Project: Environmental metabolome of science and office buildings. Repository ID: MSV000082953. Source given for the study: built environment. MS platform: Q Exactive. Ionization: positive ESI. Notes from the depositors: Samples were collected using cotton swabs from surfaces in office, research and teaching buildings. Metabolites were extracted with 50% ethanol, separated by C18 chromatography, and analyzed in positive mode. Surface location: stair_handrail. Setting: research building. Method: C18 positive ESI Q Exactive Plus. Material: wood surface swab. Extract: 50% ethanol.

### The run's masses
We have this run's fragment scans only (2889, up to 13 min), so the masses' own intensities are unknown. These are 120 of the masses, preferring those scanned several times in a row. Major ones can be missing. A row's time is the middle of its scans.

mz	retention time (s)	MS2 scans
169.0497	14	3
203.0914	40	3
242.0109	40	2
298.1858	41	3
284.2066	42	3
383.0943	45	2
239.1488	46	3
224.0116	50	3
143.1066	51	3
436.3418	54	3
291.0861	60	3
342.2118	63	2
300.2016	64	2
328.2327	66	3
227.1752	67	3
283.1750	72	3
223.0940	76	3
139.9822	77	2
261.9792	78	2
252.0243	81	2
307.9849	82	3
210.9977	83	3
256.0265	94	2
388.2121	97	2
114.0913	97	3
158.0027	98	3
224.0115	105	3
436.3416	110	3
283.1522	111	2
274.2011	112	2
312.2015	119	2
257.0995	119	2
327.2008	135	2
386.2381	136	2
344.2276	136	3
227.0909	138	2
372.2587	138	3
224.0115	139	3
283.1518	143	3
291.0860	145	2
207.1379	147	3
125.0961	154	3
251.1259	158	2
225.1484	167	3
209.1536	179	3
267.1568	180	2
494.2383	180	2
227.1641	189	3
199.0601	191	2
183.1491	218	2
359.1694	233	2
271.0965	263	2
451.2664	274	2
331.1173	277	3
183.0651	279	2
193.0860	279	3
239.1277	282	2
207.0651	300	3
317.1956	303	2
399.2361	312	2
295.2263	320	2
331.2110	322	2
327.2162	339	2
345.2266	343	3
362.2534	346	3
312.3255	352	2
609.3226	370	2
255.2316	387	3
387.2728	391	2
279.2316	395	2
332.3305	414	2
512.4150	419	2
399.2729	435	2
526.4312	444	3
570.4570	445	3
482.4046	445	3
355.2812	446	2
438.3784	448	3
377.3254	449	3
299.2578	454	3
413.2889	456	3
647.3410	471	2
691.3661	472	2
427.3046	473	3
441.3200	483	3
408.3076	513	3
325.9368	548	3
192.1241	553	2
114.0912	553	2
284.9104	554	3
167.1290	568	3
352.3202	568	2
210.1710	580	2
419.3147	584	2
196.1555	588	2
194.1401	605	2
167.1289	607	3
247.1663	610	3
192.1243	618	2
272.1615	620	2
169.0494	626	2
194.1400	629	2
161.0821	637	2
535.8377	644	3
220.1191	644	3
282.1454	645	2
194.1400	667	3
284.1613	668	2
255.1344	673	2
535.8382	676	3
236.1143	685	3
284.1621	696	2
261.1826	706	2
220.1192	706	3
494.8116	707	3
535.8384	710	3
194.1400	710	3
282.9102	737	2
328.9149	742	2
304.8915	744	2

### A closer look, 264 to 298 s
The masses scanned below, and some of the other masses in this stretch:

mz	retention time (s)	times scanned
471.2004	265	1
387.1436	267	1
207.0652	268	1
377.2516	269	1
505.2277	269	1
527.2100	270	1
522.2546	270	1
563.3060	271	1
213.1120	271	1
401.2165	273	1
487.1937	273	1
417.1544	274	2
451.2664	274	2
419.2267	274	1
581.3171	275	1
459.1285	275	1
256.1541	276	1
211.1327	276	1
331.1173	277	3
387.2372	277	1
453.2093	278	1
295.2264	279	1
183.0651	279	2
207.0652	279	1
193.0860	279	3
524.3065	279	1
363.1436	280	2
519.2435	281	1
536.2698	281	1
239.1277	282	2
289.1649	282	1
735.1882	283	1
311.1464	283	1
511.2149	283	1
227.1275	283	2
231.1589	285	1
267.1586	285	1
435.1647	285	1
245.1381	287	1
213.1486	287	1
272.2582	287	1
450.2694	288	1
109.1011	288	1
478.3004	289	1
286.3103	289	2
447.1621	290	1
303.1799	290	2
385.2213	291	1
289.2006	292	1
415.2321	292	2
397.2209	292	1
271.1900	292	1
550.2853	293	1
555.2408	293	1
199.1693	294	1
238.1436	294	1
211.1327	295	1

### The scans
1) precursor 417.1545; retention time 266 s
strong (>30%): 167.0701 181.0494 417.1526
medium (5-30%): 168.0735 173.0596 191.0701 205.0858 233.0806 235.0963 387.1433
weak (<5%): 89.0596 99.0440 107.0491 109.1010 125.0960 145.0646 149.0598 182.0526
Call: Ion formula C22H25O8+; adduct and structure open. Estimated probability 1.00.
Peak formulas, by exact mass:
  99.0440 = C5H7O2+
  125.0960 = C8H13O+
  167.0701 = C9H11O3+
  173.0596 = C11H9O2+
  181.0494 = C9H9O4+
  191.0701 = C11H11O3+
  205.0858 = C12H13O3+
  233.0806 = C13H13O4+
  235.0963 = C13H15O4+
  387.1433 = C21H23O7+
  417.1526 = C22H25O8+ precursor

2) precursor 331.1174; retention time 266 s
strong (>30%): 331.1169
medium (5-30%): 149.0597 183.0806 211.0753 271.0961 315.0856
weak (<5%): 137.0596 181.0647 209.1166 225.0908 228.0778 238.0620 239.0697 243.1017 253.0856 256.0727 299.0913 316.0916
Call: Likely formula C18H18O6 ([M+H]+, ion C18H19O6+). Estimated probability 0.91.
Peak formulas, by exact mass:
  137.0596 = C8H9O2+
  149.0597 = C9H9O2+
  181.0647 = C13H9O+
  183.0806 = C13H11O+
  211.0753 = C14H11O2+
  225.0908 = C15H13O2+
  228.0778 = C14H12O3+•
  238.0620 = C15H10O3+•
  239.0697 = C15H11O3+
  243.1017 = C15H15O3+
  253.0856 = C16H13O3+
  256.0727 = C15H12O4+•
  271.0961 = C16H15O4+
  299.0913 = C17H15O5+
  315.0856 = C17H15O6+
  331.1169 = C18H19O6+ precursor

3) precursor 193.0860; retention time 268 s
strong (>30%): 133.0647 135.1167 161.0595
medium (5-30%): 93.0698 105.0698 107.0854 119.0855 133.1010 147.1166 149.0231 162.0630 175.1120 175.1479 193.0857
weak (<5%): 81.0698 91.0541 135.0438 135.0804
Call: Ion formula C11H13O3+; adduct and structure open. Estimated probability 1.00.
Peak formulas, by exact mass:
  81.0698 = C6H9+
  93.0698 = C7H9+
  105.0698 = C8H9+
  107.0854 = C8H11+
  119.0855 = C9H11+
  133.0647 = C9H9O+
  135.0438 = C8H7O2+
  149.0231 = C8H5O3+
  161.0595 = C10H9O2+
  193.0857 = C11H13O3+ precursor

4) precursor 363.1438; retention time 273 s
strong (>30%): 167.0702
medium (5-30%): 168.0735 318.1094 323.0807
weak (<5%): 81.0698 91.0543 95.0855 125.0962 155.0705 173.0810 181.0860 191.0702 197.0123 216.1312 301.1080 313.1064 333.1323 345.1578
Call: Likely formula C19H22O7 ([M+H]+, ion C19H23O7+). Estimated probability 0.94.
Peak formulas, by exact mass:
  91.0543 = C7H7+
  167.0702 = C9H11O3+
  313.1064 = C18H17O5+
  318.1094 = C17H18O6+•

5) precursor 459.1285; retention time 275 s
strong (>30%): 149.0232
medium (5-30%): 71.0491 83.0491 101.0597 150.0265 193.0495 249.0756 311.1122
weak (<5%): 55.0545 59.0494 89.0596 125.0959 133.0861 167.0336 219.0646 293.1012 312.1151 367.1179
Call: Ion formula probably C23H23O10+. Estimated probability 0.80.
Peak formulas, by exact mass:
  71.0491 = C4H7O+
  83.0491 = C5H7O+
  101.0597 = C5H9O2+
  149.0232 = C8H5O3+
  193.0495 = C10H9O4+
  249.0756 = C13H13O5+
  311.1122 = C15H19O7+

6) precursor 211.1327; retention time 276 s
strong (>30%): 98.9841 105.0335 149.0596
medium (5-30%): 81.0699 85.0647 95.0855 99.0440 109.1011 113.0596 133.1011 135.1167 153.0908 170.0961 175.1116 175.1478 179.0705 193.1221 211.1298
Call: Likely formula C12H18O3 ([M+H]+, ion C12H19O3+). Estimated probability 1.00.
Structure candidates for C12H18O3 [M+H]+, most likely first:
  Jasmonic acid, CCC=CCC1C(=O)CCC1CC(=O)O: 14%
  other: 86%
Peak formulas, by exact mass:
  81.0699 = C6H9+
  85.0647 = C5H9O+
  95.0855 = C7H11+
  99.0440 = C5H7O2+
  105.0335 = C7H5O+
  109.1011 = C8H13+
  113.0596 = C6H9O2+
  133.1011 = C10H13+
  135.1167 = C10H15+
  149.0596 = C9H9O2+
  153.0908 = C9H13O2+
  175.1116 = C12H15O+
  193.1221 = C12H17O2+

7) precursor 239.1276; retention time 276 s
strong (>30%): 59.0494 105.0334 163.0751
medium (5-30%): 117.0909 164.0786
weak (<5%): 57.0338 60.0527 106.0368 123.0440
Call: Likely formula C13H18O4 ([M+H]+, ion C13H19O4+). Estimated probability 0.98.
Structure candidates for C13H18O4 [M+H]+, most likely first:
  2-[2-(2-methoxyethoxy)ethoxy]-1-phenylethanone, COCCOCCOCC(=O)c1ccccc1: 14%
  1-(2-hydroxypropoxy)propan-2-yl benzoate, CC(O)COCC(C)OC(=O)c1ccccc1: 9%
  other: 77%
Peak formulas, by exact mass:
  57.0338 = C3H5O+
  59.0494 = C3H7O+
  105.0334 = C7H5O+
  117.0909 = C6H13O2+
  163.0751 = C10H11O2+

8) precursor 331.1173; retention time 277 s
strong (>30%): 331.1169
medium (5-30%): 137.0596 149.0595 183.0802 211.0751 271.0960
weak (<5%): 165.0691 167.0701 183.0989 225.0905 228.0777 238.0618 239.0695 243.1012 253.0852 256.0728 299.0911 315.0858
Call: Likely formula C18H18O6 ([M+H]+, ion C18H19O6+). Estimated probability 0.90.
Peak formulas, by exact mass:
  137.0596 = C8H9O2+
  149.0595 = C9H9O2+
  165.0691 = C13H9+
  167.0701 = C9H11O3+
  183.0802 = C13H11O+
  211.0751 = C14H11O2+
  225.0905 = C15H13O2+
  228.0777 = C14H12O3+•
  238.0618 = C15H10O3+•
  239.0695 = C15H11O3+
  243.1012 = C15H15O3+
  253.0852 = C16H13O3+
  256.0728 = C15H12O4+•
  271.0960 = C16H15O4+
  299.0911 = C17H15O5+
  315.0858 = C17H15O6+
  331.1169 = C18H19O6+ precursor

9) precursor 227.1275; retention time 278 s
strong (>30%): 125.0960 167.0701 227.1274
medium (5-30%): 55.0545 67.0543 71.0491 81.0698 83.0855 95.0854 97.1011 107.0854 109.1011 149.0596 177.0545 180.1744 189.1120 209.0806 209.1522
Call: Ion formula C12H19O4+; adduct and structure open. Possibly formed in the source. Estimated probability 0.99.
Peak formulas, by exact mass:
  55.0545 = C4H7+
  67.0543 = C5H7+
  71.0491 = C4H7O+
  81.0698 = C6H9+
  83.0855 = C6H11+
  95.0854 = C7H11+
  97.1011 = C7H13+
  107.0854 = C8H11+
  109.1011 = C8H13+
  125.0960 = C8H13O+
  149.0596 = C9H9O2+
  167.0701 = C9H11O3+
  189.1120 = C9H17O4+
  227.1274 = C12H19O4+ precursor

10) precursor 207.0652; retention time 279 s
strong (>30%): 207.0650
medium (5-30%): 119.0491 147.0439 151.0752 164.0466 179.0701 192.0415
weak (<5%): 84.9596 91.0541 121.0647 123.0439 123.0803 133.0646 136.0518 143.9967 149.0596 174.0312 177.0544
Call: Likely formula C11H10O4 ([M+H]+, ion C11H11O4+). Estimated probability 0.97.
Peak formulas, by exact mass:
  91.0541 = C7H7+
  119.0491 = C8H7O+
  121.0647 = C8H9O+
  123.0439 = C7H7O2+
  123.0803 = C8H11O+
  133.0646 = C9H9O+
  136.0518 = C8H8O2+•
  147.0439 = C9H7O2+
  149.0596 = C9H9O2+
  151.0752 = C9H11O2+
  164.0466 = C9H8O3+•
  177.0544 = C10H9O3+
  179.0701 = C10H11O3+
  192.0415 = C10H8O4+•
  207.0650 = C11H11O4+ precursor

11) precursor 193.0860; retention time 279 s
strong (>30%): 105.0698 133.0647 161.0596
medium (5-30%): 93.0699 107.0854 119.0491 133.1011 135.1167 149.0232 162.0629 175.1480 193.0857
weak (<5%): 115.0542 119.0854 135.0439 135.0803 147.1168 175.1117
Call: Ion formula C11H13O3+; adduct and structure open. Estimated probability 1.00.
Peak formulas, by exact mass:
  93.0699 = C7H9+
  105.0698 = C8H9+
  107.0854 = C8H11+
  119.0491 = C8H7O+
  119.0854 = C9H11+
  133.0647 = C9H9O+
  135.0803 = C9H11O+
  149.0232 = C8H5O3+
  161.0596 = C10H9O2+
  193.0857 = C11H13O3+ precursor

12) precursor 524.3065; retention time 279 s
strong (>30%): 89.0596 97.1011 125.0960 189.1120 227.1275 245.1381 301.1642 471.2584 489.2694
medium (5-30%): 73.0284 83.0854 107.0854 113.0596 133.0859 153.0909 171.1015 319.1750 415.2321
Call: Likely formula C24H42O11 ([M+NH4]+, ion C24H46NO11+). Estimated probability 1.00.
Peak formulas, by exact mass:
  73.0284 = C3H5O2+
  83.0854 = C6H11+
  89.0596 = C4H9O2+
  97.1011 = C7H13+
  107.0854 = C8H11+
  113.0596 = C6H9O2+
  125.0960 = C8H13O+
  133.0859 = C6H13O3+
  153.0909 = C9H13O2+
  171.1015 = C9H15O3+
  189.1120 = C9H17O4+
  227.1275 = C12H19O4+
  245.1381 = C12H21O5+
  301.1642 = C15H25O6+
  319.1750 = C15H27O7+
  415.2321 = C21H35O8+
  471.2584 = C24H39O9+
  489.2694 = C24H41O10+

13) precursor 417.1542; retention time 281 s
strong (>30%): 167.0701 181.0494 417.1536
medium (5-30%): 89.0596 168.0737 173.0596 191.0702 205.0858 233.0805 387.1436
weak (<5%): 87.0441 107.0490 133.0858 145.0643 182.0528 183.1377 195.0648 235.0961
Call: Ion formula C22H25O8+; adduct and structure open. Estimated probability 1.00.
Peak formulas, by exact mass:
  89.0596 = C4H9O2+
  107.0490 = C7H7O+
  167.0701 = C9H11O3+
  173.0596 = C11H9O2+
  181.0494 = C9H9O4+
  191.0702 = C11H11O3+
  205.0858 = C12H13O3+
  233.0805 = C13H13O4+
  235.0961 = C13H15O4+
  387.1436 = C21H23O7+
  417.1536 = C22H25O8+ precursor

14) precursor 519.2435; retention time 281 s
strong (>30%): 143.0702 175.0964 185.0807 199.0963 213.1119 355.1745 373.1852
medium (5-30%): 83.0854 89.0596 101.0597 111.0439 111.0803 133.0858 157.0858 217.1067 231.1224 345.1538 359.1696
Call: Ion formula probably C24H39O12+. Estimated probability 0.63.
Peak formulas, by exact mass:
  83.0854 = C6H11+
  89.0596 = C4H9O2+
  101.0597 = C5H9O2+
  111.0439 = C6H7O2+
  111.0803 = C7H11O+
  133.0858 = C6H13O3+
  143.0702 = C7H11O3+
  157.0858 = C8H13O3+
  175.0964 = C8H15O4+
  185.0807 = C9H13O4+
  199.0963 = C10H15O4+
  213.1119 = C11H17O4+
  217.1067 = C10H17O5+
  231.1224 = C11H19O5+
  345.1538 = C16H25O8+
  355.1745 = C18H27O7+
  359.1696 = C17H27O8+
  373.1852 = C18H29O8+

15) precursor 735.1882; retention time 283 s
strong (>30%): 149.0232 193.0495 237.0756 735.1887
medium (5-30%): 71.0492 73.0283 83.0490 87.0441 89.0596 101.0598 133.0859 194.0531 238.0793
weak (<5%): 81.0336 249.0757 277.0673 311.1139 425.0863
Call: Fragments with one fitting formula: 133.0859 C6H13O3+, 101.0598 C5H9O2+, 89.0596 C4H9O2+, 87.0441 C4H7O2+, 83.0490 C5H7O+, 73.0283 C3H5O2+, 71.0492 C4H7O+. Ranked ion formulas (unconfirmed): C32H35N2O18+ 0.14.

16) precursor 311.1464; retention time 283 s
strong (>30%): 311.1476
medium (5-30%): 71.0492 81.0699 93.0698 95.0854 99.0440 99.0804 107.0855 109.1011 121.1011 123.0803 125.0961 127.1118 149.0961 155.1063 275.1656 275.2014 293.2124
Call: Ion formula C14H24NaO6+; adduct and structure open. Another ion of the same compound would help confirm this. Estimated probability 0.94.
Peak formulas, by exact mass:
  71.0492 = C4H7O+
  81.0699 = C6H9+
  93.0698 = C7H9+
  95.0854 = C7H11+
  99.0440 = C5H7O2+
  99.0804 = C6H11O+
  107.0855 = C8H11+
  109.1011 = C8H13+
  121.1011 = C9H13+
  123.0803 = C8H11O+
  125.0961 = C8H13O+
  127.1118 = C8H15O+
  149.0961 = C10H13O+
  155.1063 = C9H15O2+
  311.1476 = C14H24NaO6+ precursor

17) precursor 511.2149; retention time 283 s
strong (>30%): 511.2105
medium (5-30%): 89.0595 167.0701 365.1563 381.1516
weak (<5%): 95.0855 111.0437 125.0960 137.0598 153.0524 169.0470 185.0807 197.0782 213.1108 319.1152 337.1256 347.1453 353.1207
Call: Mass differences fit C6H10O4 to 365.1563. Fragments with one fitting formula: 137.0598 C8H9O2+, 125.0960 C8H13O+, 111.0437 C6H7O2+, 95.0855 C7H11+, 89.0595 C4H9O2+. Ranked ion formulas (unconfirmed): C23H36NaO11+ 0.20.

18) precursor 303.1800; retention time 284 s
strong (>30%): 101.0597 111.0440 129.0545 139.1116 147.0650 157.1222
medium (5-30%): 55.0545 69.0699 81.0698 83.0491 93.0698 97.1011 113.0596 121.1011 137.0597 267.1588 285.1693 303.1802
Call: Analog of 3-hydroxynonanoyl glutamic acid (CCCCCCC(O)CC(=O)NC(CCC(=O)O)C(=O)O); mass difference -0.9952, +CH -N. Formula C15H26O6, [M+H]+. The link is tentative.
Peak formulas, by exact mass:
  55.0545 = C4H7+
  69.0699 = C5H9+
  81.0698 = C6H9+
  83.0491 = C5H7O+
  93.0698 = C7H9+
  97.1011 = C7H13+
  101.0597 = C5H9O2+
  121.1011 = C9H13+
  129.0545 = C6H9O3+
  139.1116 = C9H15O+
  147.0650 = C6H11O4+
  267.1588 = C15H23O4+
  285.1693 = C15H25O5+
  303.1802 = C15H27O6+ precursor

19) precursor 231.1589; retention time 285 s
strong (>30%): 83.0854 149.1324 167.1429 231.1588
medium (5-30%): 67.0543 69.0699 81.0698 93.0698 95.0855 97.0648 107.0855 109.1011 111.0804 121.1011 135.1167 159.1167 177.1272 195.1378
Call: Likely formula C12H22O4 ([M+H]+, ion C12H23O4+). Estimated probability 0.98. Class: Fatty Acyls.
Structure candidates for C12H22O4 [M+H]+, most likely first:
  Dodecanedioic acid, O=C(O)CCCCCCCCCCC(=O)O: 40%
  other: 60%
Peak formulas, by exact mass:
  67.0543 = C5H7+
  69.0699 = C5H9+
  81.0698 = C6H9+
  83.0854 = C6H11+
  93.0698 = C7H9+
  95.0855 = C7H11+
  97.0648 = C6H9O+
  107.0855 = C8H11+
  109.1011 = C8H13+
  111.0804 = C7H11O+
  121.1011 = C9H13+
  135.1167 = C10H15+
  149.1324 = C11H17+
  159.1167 = C12H15+
  167.1429 = C11H19O+
  177.1272 = C12H17O+
  195.1378 = C12H19O2+
  231.1588 = C12H23O4+ precursor

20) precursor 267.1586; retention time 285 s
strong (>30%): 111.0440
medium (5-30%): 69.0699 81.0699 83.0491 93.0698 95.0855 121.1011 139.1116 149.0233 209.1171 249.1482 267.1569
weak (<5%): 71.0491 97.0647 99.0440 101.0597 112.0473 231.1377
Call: Elutes with scan 18, and the two masses fit one molecule, C15H26O6, as [M+H]+ there and [M+H-2H2O]+ here. That would make the ion C15H23O4+.
Peak formulas, by exact mass:
  69.0699 = C5H9+
  81.0699 = C6H9+
  83.0491 = C5H7O+
  93.0698 = C7H9+
  95.0855 = C7H11+
  97.0647 = C6H9O+
  99.0440 = C5H7O2+
  111.0440 = C6H7O2+
  121.1011 = C9H13+
  249.1482 = C15H21O3+
  267.1569 = C15H23O4+ precursor

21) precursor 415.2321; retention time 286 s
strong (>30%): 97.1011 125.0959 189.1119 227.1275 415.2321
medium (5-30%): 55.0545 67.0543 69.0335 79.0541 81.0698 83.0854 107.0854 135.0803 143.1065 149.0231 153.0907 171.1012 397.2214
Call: Ion formula C21H35O8+; adduct and structure open. Estimated probability 0.94.
Peak formulas, by exact mass:
  55.0545 = C4H7+
  67.0543 = C5H7+
  69.0335 = C4H5O+
  79.0541 = C6H7+
  81.0698 = C6H9+
  83.0854 = C6H11+
  97.1011 = C7H13+
  107.0854 = C8H11+
  125.0959 = C8H13O+
  135.0803 = C9H11O+
  143.1065 = C8H15O2+
  149.0231 = C8H5O3+
  153.0907 = C9H13O2+
  171.1012 = C9H15O3+
  189.1119 = C9H17O4+
  227.1275 = C12H19O4+
  397.2214 = C21H33O7+
  415.2321 = C21H35O8+ precursor

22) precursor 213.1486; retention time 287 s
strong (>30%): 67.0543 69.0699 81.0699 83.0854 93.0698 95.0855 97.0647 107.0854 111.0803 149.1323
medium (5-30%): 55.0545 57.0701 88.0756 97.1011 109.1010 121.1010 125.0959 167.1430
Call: Comes out with scan 19, and the two masses fit one molecule, C12H22O4, as [M+H]+ there and [M+H-H2O]+ here. Putatively Dodecanedioic acid (C12H22O4, [M+H-H2O]+): O=C(O)CCCCCCCCCCC(=O)O Branching and double-bond position are not determined by this spectrum.
Peak formulas, by exact mass:
  55.0545 = C4H7+
  57.0701 = C4H9+
  67.0543 = C5H7+
  69.0699 = C5H9+
  81.0699 = C6H9+
  83.0854 = C6H11+
  93.0698 = C7H9+
  95.0855 = C7H11+
  97.0647 = C6H9O+
  97.1011 = C7H13+
  107.0854 = C8H11+
  109.1010 = C8H13+
  111.0803 = C7H11O+
  121.1010 = C9H13+
  125.0959 = C8H13O+
  149.1323 = C11H17+
  167.1430 = C11H19O+

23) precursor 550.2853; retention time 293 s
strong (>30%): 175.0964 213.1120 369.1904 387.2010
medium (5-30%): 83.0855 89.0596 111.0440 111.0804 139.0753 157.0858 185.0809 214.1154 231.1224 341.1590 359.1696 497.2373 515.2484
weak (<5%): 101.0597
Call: Best formula C25H40O12 as [M+NH4]+; not identified further.
Peak formulas, by exact mass:
  83.0855 = C6H11+
  89.0596 = C4H9O2+
  101.0597 = C5H9O2+
  111.0440 = C6H7O2+
  111.0804 = C7H11O+
  139.0753 = C8H11O2+
  157.0858 = C8H13O3+
  175.0964 = C8H15O4+
  185.0809 = C9H13O4+
  213.1120 = C11H17O4+
  231.1224 = C11H19O5+
  341.1590 = C17H25O7+
  359.1696 = C17H27O8+
  369.1904 = C19H29O7+
  387.2010 = C19H31O8+
  497.2373 = C25H37O10+
  515.2484 = C25H39O11+

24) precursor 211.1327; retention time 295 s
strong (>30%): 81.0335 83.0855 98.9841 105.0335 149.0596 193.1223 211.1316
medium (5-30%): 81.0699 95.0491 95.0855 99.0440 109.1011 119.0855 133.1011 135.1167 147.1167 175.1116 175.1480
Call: Ion formula C12H19O3+; adduct and structure open. Estimated probability 1.00.
Peak formulas, by exact mass:
  81.0335 = C5H5O+
  81.0699 = C6H9+
  83.0855 = C6H11+
  95.0491 = C6H7O+
  95.0855 = C7H11+
  99.0440 = C5H7O2+
  105.0335 = C7H5O+
  109.1011 = C8H13+
  119.0855 = C9H11+
  133.1011 = C10H13+
  135.1167 = C10H15+
  147.1167 = C11H15+
  149.0596 = C9H9O2+
  175.1116 = C12H15O+
  193.1223 = C12H17O2+
  211.1316 = C12H19O3+ precursor

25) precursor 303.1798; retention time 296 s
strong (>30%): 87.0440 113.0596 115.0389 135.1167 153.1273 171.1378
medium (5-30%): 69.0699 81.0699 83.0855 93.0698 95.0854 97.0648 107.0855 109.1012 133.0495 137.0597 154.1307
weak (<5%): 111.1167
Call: Likely formula C15H26O6 ([M+H]+, ion C15H27O6+). Estimated probability 0.80.
Peak formulas, by exact mass:
  69.0699 = C5H9+
  81.0699 = C6H9+
  83.0855 = C6H11+
  87.0440 = C4H7O2+
  93.0698 = C7H9+
  95.0854 = C7H11+
  97.0648 = C6H9O+
  107.0855 = C8H11+
  109.1012 = C8H13+
  111.1167 = C8H15+
  113.0596 = C6H9O2+
  115.0389 = C5H7O3+
  133.0495 = C5H9O4+
  135.1167 = C10H15+
  137.0597 = C8H9O2+
  153.1273 = C10H17O+
  171.1378 = C10H19O2+

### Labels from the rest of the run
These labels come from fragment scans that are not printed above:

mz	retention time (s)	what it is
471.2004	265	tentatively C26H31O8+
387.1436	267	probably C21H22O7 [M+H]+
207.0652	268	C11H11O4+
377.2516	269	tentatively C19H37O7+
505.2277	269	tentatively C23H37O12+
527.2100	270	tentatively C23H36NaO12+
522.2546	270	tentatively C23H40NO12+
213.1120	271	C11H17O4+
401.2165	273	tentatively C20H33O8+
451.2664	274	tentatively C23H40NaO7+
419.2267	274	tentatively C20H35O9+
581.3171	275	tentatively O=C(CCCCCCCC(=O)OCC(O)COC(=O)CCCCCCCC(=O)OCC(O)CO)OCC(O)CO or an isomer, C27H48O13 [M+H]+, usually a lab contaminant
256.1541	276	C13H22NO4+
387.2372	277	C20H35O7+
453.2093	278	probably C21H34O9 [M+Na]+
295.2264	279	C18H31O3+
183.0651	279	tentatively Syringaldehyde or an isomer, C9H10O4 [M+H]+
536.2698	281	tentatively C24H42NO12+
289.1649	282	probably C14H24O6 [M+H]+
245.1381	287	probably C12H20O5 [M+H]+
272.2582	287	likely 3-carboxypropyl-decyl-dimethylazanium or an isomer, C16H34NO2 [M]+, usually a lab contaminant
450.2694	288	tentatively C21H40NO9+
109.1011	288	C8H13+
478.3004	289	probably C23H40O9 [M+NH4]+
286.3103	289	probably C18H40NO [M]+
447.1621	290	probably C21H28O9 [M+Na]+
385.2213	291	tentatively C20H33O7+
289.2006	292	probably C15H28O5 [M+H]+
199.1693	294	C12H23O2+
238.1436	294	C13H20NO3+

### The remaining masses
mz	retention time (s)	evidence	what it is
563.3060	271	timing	probably [M+H-H2O]+ of the molecule that gives 581.3171 (C27H48O13), usually a lab contaminant
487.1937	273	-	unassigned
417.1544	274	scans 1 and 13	C22H25O8+
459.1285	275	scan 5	tentatively C23H23O10+
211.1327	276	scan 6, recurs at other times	probably C12H18O3 [M+H]+ (perhaps background, or a peak's tail)
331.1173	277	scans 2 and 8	probably C18H18O6 [M+H]+
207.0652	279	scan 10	probably C11H10O4 [M+H]+
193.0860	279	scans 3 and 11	C11H13O3+
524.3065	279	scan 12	probably C24H42O11 [M+NH4]+
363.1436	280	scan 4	probably C19H22O7 [M+H]+
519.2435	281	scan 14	tentatively C24H39O12+
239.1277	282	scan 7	probably C13H18O4 [M+H]+
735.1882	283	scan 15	unassigned
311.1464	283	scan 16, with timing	probably [M+Na]+ of the molecule that gives 289.1649 (C14H24O6)
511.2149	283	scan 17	unassigned
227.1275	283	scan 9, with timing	probably [M+H-H2O]+ of the molecule that gives 245.1381 (C12H20O5)
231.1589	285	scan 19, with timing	probably [M+H]+ of the molecule that gives 213.1486 (putatively Dodecanedioic acid or an isomer)
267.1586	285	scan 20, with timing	probably [M+H-2H2O]+ of the molecule that gives 303.1799 (C15H26O6)
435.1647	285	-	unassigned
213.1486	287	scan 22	putatively Dodecanedioic acid or an isomer, C12H22O4 [M+H-H2O]+
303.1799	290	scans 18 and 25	probably C15H26O6 [M+H]+
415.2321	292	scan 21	C21H35O8+
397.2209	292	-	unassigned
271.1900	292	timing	probably [M+H-H2O]+ of the molecule that gives 289.2006 (C15H28O5)
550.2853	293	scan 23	probably C25H40O12 [M+NH4]+
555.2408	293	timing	probably [M+Na]+ of the molecule that gives 550.2853 (C25H40O12)
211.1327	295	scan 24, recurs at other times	C12H19O3+ (perhaps background, or a peak's tail)

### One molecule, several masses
- At 275 s, 2 masses probably come from one molecule, tentatively O=C(CCCCCCCC(=O)OCC(O)COC(=O)CCCCCCCC(=O)OCC(O)CO)OCC(O)CO or an isomer (C27H48O13), usually a lab contaminant: 581.3171 [M+H]+ and 563.3060 [M+H-H2O]+.
- At 282 s, 2 masses probably come from one molecule, C14H24O6: 289.1649 [M+H]+ and 311.1464 [M+Na]+.
- At 287 s, 2 masses probably come from one molecule, C12H20O5: 245.1381 [M+H]+ and 227.1275 [M+H-H2O]+.
- At 287 s, 2 masses probably come from one molecule, putatively Dodecanedioic acid or an isomer (C12H22O4): 213.1486 [M+H-H2O]+ and 231.1589 [M+H]+.
- At 290 s, 2 masses probably come from one molecule, C15H26O6: 303.1799 [M+H]+ and 267.1586 [M+H-2H2O]+.
- At 292 s, 2 masses probably come from one molecule, C15H28O5: 289.2006 [M+H]+ and 271.1900 [M+H-H2O]+.
- At 293 s, 2 masses probably come from one molecule, C25H40O12: 550.2853 [M+NH4]+ and 555.2408 [M+Na]+.